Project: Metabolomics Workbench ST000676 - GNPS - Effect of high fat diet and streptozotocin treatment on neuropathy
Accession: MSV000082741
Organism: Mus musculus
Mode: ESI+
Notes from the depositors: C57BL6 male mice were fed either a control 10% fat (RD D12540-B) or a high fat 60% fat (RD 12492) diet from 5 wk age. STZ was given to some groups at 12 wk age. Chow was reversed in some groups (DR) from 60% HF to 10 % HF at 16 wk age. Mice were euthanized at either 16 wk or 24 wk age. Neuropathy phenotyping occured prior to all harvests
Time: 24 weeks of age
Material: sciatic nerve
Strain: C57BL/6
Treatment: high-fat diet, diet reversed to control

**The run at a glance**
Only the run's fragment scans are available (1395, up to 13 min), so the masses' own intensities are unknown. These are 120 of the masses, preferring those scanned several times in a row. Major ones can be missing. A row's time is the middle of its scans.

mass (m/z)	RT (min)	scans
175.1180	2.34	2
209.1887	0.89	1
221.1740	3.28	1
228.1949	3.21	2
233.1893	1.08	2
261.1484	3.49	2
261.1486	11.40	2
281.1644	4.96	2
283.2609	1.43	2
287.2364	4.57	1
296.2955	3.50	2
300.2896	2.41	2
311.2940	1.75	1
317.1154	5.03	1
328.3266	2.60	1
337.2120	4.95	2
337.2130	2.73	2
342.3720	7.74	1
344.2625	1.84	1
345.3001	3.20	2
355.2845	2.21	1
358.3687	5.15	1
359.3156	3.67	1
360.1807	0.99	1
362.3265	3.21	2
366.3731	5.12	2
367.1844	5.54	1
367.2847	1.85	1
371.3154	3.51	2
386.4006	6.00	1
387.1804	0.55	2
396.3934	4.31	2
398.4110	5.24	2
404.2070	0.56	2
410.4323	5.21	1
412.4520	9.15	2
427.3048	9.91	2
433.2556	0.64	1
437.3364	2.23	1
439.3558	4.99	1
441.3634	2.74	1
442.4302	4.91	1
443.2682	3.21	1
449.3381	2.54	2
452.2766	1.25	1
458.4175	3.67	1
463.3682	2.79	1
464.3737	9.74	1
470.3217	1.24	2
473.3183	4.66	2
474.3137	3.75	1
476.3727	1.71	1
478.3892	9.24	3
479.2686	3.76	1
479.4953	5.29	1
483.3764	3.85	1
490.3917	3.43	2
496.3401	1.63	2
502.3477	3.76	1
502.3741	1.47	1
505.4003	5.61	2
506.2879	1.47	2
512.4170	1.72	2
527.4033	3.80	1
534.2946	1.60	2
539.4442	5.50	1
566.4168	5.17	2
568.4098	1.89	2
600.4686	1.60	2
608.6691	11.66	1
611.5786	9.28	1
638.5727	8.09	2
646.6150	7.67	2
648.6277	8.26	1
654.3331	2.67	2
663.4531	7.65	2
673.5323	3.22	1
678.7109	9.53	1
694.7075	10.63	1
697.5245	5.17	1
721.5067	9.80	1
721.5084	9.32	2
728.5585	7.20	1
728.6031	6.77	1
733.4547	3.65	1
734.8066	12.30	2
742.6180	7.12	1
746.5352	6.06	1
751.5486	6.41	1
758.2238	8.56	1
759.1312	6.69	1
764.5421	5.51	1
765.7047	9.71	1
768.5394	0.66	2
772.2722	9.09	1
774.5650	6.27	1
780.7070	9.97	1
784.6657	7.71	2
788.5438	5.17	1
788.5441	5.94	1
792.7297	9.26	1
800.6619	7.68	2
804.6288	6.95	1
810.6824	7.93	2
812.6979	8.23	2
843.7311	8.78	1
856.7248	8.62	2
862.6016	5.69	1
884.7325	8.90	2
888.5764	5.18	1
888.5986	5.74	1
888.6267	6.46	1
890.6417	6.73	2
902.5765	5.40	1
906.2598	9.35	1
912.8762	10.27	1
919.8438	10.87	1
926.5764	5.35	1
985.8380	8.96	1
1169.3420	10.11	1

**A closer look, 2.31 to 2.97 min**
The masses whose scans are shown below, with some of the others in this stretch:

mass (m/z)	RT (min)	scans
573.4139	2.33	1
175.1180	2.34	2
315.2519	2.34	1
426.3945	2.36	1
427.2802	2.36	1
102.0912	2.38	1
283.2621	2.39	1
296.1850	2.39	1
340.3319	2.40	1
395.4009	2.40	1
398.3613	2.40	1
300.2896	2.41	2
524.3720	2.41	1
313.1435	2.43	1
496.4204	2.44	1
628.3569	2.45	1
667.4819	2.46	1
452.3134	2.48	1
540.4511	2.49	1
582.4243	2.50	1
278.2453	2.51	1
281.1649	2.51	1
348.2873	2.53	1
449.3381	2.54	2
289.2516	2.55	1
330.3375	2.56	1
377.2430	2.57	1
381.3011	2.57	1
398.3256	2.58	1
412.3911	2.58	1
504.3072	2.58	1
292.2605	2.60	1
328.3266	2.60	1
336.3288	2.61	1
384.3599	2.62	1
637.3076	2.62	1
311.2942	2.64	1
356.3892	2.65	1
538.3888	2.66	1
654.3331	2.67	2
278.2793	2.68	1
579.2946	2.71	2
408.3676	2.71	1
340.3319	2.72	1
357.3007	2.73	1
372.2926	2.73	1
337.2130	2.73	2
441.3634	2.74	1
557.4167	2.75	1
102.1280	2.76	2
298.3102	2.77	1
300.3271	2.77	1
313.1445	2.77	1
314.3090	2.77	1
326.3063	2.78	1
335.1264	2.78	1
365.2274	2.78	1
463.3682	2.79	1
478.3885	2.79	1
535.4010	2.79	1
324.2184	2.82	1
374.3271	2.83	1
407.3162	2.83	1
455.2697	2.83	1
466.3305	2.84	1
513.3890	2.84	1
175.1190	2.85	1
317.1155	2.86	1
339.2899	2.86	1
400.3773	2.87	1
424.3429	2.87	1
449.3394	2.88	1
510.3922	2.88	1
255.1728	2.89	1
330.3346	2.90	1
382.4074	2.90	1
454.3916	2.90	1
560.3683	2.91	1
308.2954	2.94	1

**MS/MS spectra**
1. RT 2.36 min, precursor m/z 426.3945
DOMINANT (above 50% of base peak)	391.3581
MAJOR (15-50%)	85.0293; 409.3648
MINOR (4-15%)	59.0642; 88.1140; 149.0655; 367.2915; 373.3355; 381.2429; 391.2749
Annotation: The ion is C26H52NO3+.
Peak assignments: 85.0293 C4H5O2+; 391.3581 C26H47O2+; 409.3648 C26H49O3+

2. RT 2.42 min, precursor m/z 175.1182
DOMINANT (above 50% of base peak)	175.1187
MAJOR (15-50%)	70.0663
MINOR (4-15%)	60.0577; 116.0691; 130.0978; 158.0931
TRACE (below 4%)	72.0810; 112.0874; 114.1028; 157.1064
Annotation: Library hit: Arginine; C6H14N4O2; [M+H]+; N=C(N)NCCCC(N)C(=O)O.
Peak assignments: 72.0810 C4H10N+; 112.0874 C5H10N3+; 114.1028 C5H12N3+; 130.0978 C5H12N3O+; 158.0931 C6H12N3O2+; 175.1187 C6H15N4O2+ precursor

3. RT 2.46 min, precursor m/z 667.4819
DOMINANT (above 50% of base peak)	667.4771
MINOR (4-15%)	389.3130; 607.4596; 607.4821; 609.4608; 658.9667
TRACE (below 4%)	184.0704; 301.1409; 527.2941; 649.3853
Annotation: Losses from the precursor: C2H4O2 to 607.4596. Formula: undetermined. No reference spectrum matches.

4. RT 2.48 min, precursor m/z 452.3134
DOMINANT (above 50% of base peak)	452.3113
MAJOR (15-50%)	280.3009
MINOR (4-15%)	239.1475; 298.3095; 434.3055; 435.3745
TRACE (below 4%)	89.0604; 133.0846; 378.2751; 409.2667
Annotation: [M+H]+ of LPE O-17:1, C22H46NO6P.
Peak assignments: 280.3009 C19H38N+; 298.3095 C19H40NO+; 378.2751 C19H41NO4P+; 434.3055 C22H45NO5P+; 452.3113 C22H47NO6P+ precursor

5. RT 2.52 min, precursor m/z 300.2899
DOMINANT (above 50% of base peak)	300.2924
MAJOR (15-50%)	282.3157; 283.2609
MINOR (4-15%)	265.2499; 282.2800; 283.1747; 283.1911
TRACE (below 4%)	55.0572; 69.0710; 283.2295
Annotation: Losses from the precursor: H2O to 282.2800. Formula: undetermined. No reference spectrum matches.

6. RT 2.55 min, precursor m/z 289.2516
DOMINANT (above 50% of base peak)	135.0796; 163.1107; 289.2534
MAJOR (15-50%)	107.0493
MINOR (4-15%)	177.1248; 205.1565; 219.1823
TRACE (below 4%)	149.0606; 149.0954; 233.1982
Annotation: The ion is C20H33O+.
Peak assignments: 107.0493 C7H7O+; 135.0796 C9H11O+; 163.1107 C11H15O+; 289.2534 C20H33O+ precursor

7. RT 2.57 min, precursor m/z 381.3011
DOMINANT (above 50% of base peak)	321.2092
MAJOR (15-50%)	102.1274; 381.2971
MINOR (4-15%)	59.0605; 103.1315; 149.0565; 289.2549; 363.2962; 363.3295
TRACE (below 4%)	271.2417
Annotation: Small ions: 102.1274 C6H16N+, 59.0605 C2H7N2+. Formula: undetermined. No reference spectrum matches.

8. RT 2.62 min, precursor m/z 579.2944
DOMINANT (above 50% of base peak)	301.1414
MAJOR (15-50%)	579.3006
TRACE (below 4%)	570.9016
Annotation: Tentative composition C32H44NaO8+. This scan alone may not settle the call.

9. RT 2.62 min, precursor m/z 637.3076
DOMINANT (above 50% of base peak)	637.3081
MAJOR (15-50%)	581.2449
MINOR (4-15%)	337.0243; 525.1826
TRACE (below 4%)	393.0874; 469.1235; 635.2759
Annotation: Tentative composition C33H51O8P2+. Another ion of the same compound would help confirm this.
Peak assignments: 393.0874 C15H23O8P2+; 525.1826 C25H35O8P2+; 581.2449 C29H43O8P2+; 637.3081 C33H51O8P2+ precursor

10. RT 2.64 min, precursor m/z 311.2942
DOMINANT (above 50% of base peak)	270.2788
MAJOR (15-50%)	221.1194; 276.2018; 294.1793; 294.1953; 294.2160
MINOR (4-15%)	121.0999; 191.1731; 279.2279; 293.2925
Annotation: Tentative composition C20H39O2+.

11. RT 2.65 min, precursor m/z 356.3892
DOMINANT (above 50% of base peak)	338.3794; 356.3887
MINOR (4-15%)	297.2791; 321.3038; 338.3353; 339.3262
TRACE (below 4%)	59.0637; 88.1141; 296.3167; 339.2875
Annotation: Ion C23H50NO+, likely [M+H]+ of C23H49NO; structure open.
Structure candidates for C23H49NO [M+H]+, most likely first: 18-(pentylamino)octadecan-7-ol, CCCCCCC(O)CCCCCCCCCCCNCCCCC (25%); 1-(icosylamino)propan-2-ol, CCCCCCCCCCCCCCCCCCCCNCC(C)O (4%); none of these (71%)
Peak assignments: 338.3794 C23H48N+; 356.3887 C23H50NO+ precursor

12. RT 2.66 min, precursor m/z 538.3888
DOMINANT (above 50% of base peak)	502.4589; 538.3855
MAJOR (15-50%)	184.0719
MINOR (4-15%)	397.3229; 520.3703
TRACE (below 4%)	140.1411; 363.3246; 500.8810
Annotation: The ion is C27H57NO7P+. This scan alone may not settle the call.

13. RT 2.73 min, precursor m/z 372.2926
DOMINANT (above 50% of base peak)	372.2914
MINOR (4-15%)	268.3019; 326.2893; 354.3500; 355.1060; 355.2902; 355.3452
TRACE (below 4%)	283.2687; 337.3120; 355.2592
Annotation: Tentative composition C21H42NO2S+. This spectrum alone may not be enough to confirm it.

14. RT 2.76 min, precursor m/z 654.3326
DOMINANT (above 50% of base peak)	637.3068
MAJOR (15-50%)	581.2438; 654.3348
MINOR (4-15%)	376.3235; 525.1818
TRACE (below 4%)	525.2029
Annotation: Tentatively CC(C)(C)c1ccc(OP2(=O)OCC3(CO2)COP(=O)(Oc2ccc(C(C)(C)C)cc2C(C)(C)C)OC3)c(C(C)(C)C)c1 (C33H50O8P2, [M+NH4]+).
Structure candidates for C33H50O8P2 [M+NH4]+, most likely first: CC(C)(C)c1ccc(OP2(=O)OCC3(CO2)COP(=O)(Oc2ccc(C(C)(C)C)cc2C(C)(C)C)OC3)c(C(C)(C)C)c1 (62%); none of these (38%)
Peak assignments: 525.1818 C25H35O8P2+; 581.2438 C29H43O8P2+; 637.3068 C33H51O8P2+; 654.3348 C33H54NO8P2+ precursor

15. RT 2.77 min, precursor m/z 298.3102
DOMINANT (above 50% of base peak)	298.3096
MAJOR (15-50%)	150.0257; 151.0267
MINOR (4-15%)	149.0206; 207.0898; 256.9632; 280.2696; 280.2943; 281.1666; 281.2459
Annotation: Tentative composition C19H40NO+. This scan alone may not settle the call.

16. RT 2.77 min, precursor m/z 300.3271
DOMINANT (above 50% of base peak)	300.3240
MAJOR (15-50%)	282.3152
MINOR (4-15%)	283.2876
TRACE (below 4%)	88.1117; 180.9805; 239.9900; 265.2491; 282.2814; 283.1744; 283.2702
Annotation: Ion C19H42NO+, likely [M+H]+ of C19H41NO; structure open.
Structure candidates for C19H41NO [M+H]+, most likely first: 18-(methylamino)octadecan-7-ol, CCCCCCC(O)CCCCCCCCCCCNC (12%); 1-aminononadecan-2-ol, CCCCCCCCCCCCCCCCCC(O)CN (3%); none of these (85%)
Peak assignments: 88.1117 C5H14N+; 282.3152 C19H40N+; 300.3240 C19H42NO+ precursor

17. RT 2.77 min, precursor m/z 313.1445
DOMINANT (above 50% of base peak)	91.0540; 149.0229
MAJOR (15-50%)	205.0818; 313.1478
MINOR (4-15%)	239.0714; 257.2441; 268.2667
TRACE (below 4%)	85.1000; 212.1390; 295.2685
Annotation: Likely Benzyl butyl phthalate, CCCCOC(=O)c1ccccc1C(=O)OCc1ccccc1 or a close isomer (C19H20O4, [M+H]+).
Peak assignments: 91.0540 C7H7+; 149.0229 C8H5O3+; 239.0714 C15H11O3+

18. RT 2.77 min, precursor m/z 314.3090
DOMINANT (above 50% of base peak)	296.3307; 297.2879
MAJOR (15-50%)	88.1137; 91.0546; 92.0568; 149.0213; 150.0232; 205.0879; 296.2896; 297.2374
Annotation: Small ions: 91.0546 C7H7+. Formula: undetermined. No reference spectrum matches.

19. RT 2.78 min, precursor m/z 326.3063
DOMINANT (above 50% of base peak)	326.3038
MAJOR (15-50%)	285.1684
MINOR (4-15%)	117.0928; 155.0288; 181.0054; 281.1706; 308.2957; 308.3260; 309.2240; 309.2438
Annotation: Tentative composition C20H40NO2+.

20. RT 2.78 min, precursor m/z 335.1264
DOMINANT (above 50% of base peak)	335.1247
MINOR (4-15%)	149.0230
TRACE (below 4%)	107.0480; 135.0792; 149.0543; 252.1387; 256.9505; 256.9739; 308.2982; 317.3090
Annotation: Comes out with scan 17, and together they fit one molecule, C19H20O4, as [M+H]+ there and [M+Na]+ here. That would make the ion C19H20NaO4+.

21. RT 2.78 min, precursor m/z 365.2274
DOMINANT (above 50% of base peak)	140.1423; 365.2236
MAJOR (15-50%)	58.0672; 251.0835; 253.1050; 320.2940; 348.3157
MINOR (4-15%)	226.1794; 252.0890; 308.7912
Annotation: Small ions: 140.1423 C9H18N+. Formula: undetermined. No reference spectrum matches.

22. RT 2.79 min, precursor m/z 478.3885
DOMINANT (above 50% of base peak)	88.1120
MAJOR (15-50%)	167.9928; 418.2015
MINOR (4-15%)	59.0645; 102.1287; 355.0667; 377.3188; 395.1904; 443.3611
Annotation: The ion is C29H52NO4+. This scan alone may not settle the call.
Peak assignments: 88.1120 C5H14N+; 102.1287 C6H16N+; 377.3188 C28H41+

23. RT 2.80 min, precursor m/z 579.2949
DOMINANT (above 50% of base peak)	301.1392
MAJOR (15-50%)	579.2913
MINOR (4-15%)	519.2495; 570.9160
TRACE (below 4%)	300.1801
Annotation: Tentative composition C32H44NaO8+.
Peak assignments: 301.1392 C16H22NaO4+; 579.2913 C32H44NaO8+ precursor

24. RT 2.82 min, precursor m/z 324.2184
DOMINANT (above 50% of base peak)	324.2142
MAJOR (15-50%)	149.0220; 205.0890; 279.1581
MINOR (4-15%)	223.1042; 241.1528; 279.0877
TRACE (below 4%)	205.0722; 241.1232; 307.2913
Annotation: The ion is C18H30NO4+. This scan alone may not settle the call.

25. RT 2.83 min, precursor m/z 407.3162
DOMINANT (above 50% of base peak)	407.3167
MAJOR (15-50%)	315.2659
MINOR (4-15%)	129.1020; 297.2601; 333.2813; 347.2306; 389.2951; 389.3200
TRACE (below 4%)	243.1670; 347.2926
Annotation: Formula: undetermined. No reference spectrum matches.

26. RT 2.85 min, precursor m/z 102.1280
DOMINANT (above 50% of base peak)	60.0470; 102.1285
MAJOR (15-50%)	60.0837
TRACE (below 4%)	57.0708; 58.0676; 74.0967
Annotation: Tentative composition C6H16N+.

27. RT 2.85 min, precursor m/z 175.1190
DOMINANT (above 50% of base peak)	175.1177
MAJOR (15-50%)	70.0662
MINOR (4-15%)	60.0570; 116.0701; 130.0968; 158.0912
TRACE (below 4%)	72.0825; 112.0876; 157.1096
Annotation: Neutral formula C6H14N4O2 ([M+H]+); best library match Arginine, SMILES N=C(N)NCCCC(N)C(=O)O.
Peak assignments: 112.0876 C5H10N3+; 116.0701 C5H10NO2+ from *CCCC(N)C(=O)O; 130.0968 C5H12N3O+; 175.1177 C6H15N4O2+ precursor

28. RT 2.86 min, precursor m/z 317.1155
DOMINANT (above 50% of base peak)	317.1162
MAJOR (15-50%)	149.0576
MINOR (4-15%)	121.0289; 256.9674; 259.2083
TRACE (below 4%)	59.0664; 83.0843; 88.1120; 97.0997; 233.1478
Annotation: Tentative composition C16H22KO4+. Another ion of the same compound would help confirm this.

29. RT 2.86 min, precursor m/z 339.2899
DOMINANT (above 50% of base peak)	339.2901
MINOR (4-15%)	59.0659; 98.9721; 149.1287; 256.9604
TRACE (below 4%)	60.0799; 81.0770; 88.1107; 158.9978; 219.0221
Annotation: Tentative composition C21H39O3+. Another ion of the same compound would help confirm this.

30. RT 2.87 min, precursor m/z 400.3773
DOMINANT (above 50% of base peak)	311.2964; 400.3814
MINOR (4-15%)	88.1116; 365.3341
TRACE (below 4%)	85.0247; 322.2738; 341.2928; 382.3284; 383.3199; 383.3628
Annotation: Tentative composition C24H50NO3+. This scan alone may not settle the call.
Structure candidates for C24H50NO3 [M]+, most likely first: 2-hydroxyethyl-dimethyl-(2-octadecanoyloxyethyl)azanium, CCCCCCCCCCCCCCCCCC(=O)OCC[N+](C)(C)CCO (18%); none of these (82%)
Peak assignments: 88.1116 C5H14N+; 311.2964 C20H39O2+; 400.3814 C24H50NO3+ precursor

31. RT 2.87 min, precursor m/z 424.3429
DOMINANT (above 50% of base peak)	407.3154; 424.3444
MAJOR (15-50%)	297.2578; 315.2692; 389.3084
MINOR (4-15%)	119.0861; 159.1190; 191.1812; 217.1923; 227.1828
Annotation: Ion C25H46NO4+, likely [M+NH4]+ of C25H42O4; structure open.
Peak assignments: 119.0861 C9H11+; 297.2578 C22H33+; 315.2692 C22H35O+; 407.3154 C25H43O4+; 424.3444 C25H46NO4+ precursor

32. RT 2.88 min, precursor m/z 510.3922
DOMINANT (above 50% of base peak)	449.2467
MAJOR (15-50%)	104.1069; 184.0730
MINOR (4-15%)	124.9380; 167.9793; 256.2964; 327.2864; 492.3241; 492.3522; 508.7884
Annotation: The ion is C26H57NO6P+.

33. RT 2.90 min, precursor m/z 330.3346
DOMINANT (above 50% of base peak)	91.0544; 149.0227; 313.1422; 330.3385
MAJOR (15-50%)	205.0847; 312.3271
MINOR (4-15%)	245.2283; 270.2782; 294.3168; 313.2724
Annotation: Tentative composition C20H44NO2+.

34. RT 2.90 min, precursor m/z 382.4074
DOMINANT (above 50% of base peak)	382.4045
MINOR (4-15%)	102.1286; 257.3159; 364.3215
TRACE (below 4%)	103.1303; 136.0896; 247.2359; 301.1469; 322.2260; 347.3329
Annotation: Small ions: 102.1286 C6H16N+. Formula: undetermined. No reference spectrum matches.

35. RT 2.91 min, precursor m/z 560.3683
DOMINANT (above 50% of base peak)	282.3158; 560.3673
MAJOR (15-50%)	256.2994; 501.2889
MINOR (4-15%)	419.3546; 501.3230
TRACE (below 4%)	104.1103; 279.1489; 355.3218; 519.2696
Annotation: Tentative composition C27H56NNaO7P+.
Peak assignments: 256.2994 C17H38N+; 282.3158 C19H40N+; 355.3218 C22H43O3+; 560.3673 C27H56NNaO7P+ precursor

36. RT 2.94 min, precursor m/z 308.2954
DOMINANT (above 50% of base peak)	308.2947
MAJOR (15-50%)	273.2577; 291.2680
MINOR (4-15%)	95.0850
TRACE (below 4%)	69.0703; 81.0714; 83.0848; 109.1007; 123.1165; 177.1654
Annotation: The ion is C20H38NO+.
Peak assignments: 69.0703 C5H9+; 83.0848 C6H11+; 95.0850 C7H11+; 109.1007 C8H13+; 123.1165 C9H15+; 273.2577 C20H33+; 291.2680 C20H35O+; 308.2947 C20H38NO+ precursor

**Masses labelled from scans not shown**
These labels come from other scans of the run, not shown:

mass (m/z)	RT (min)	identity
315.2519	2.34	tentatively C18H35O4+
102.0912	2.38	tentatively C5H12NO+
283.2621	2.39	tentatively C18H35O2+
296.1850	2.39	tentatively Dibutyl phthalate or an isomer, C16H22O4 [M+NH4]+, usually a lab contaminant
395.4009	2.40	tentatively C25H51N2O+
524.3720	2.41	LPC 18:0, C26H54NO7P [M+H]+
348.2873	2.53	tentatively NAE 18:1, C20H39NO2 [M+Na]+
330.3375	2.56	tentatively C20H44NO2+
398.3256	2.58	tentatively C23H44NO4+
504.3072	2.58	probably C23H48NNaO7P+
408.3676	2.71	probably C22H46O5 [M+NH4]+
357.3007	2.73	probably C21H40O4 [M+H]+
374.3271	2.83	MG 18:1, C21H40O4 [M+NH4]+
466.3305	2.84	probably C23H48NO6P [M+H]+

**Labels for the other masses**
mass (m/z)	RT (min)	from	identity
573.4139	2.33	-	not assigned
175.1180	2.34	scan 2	putatively Arginine, C6H14N4O2 [M+H]+
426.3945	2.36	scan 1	C26H52NO3+
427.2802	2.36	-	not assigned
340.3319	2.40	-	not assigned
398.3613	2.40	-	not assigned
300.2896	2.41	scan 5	not assigned
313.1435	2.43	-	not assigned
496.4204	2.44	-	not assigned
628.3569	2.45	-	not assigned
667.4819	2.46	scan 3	not assigned
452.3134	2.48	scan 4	LPE O-17:1, C22H46NO6P [M+H]+
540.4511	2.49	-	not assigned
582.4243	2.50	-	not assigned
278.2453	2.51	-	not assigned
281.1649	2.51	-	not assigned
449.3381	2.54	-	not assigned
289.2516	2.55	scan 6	C20H33O+
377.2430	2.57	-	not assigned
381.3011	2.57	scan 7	not assigned
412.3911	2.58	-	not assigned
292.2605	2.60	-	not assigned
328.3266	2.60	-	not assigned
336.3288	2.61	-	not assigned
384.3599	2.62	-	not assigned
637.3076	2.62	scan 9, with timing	probably [M+H]+ of the molecule that gives 654.3331 (C33H50O8P2), usually a lab contaminant
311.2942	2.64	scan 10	tentatively C20H39O2+
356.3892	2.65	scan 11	probably C23H49NO [M+H]+
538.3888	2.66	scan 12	probably C27H57NO7P+
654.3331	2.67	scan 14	tentatively CC(C)(C)c1ccc(OP2(=O)OCC3(CO2)COP(=O)(Oc2ccc(C(C)(C)C)cc2C(C)(C)C)OC3)c(C(C)(C)C)c1, C33H50O8P2 [M+NH4]+, usually a lab contaminant
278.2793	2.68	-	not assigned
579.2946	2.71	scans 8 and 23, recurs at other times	tentatively C32H44NaO8+ (perhaps background, or a peak's tail)
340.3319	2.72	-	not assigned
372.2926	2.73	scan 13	tentatively C21H42NO2S+
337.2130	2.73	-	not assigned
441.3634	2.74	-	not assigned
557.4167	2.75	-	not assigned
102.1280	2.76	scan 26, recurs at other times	tentatively C6H16N+ (perhaps background, or a peak's tail)
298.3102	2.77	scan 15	tentatively C19H40NO+
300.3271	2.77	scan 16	probably C19H41NO [M+H]+
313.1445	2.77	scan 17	likely Benzyl butyl phthalate or an isomer, C19H20O4 [M+H]+, usually a lab contaminant
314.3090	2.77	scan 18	not assigned
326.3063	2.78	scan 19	tentatively C20H40NO2+
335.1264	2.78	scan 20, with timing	probably [M+Na]+ of the molecule that gives 313.1445 (likely Benzyl butyl phthalate or an isomer), usually a lab contaminant
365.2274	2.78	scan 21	not assigned
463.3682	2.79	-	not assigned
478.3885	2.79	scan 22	probably C29H52NO4+
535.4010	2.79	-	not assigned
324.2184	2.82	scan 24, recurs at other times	probably C18H30NO4+ (perhaps background, or a peak's tail)
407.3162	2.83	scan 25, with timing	probably [M+H]+ of the molecule that gives 424.3429 (C25H42O4)
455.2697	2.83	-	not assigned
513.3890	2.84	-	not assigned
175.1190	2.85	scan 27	putatively Arginine, C6H14N4O2 [M+H]+
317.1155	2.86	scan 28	tentatively C16H22KO4+
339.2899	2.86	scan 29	tentatively C21H39O3+
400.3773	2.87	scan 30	tentatively C24H50NO3+
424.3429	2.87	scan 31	probably C25H42O4 [M+NH4]+
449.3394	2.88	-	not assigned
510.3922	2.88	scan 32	probably C26H57NO6P+
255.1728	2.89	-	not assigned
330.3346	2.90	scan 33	tentatively C20H44NO2+
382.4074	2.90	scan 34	not assigned
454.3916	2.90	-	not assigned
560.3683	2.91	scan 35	tentatively C27H56NNaO7P+
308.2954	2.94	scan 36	C20H38NO+

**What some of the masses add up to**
- At 2.67 min, 2 masses probably come from one molecule, tentatively CC(C)(C)c1ccc(OP2(=O)OCC3(CO2)COP(=O)(Oc2ccc(C(C)(C)C)cc2C(C)(C)C)OC3)c(C(C)(C)C)c1 (C33H50O8P2), usually a lab contaminant: 654.3331 [M+NH4]+ and 637.3076 [M+H]+.
- At 2.77 min, 2 masses probably come from one molecule, likely Benzyl butyl phthalate or an isomer (C19H20O4), usually a lab contaminant: 313.1445 [M+H]+ and 335.1264 [M+Na]+.
- At 2.87 min, 2 masses probably come from one molecule, C25H42O4: 424.3429 [M+NH4]+ and 407.3162 [M+H]+.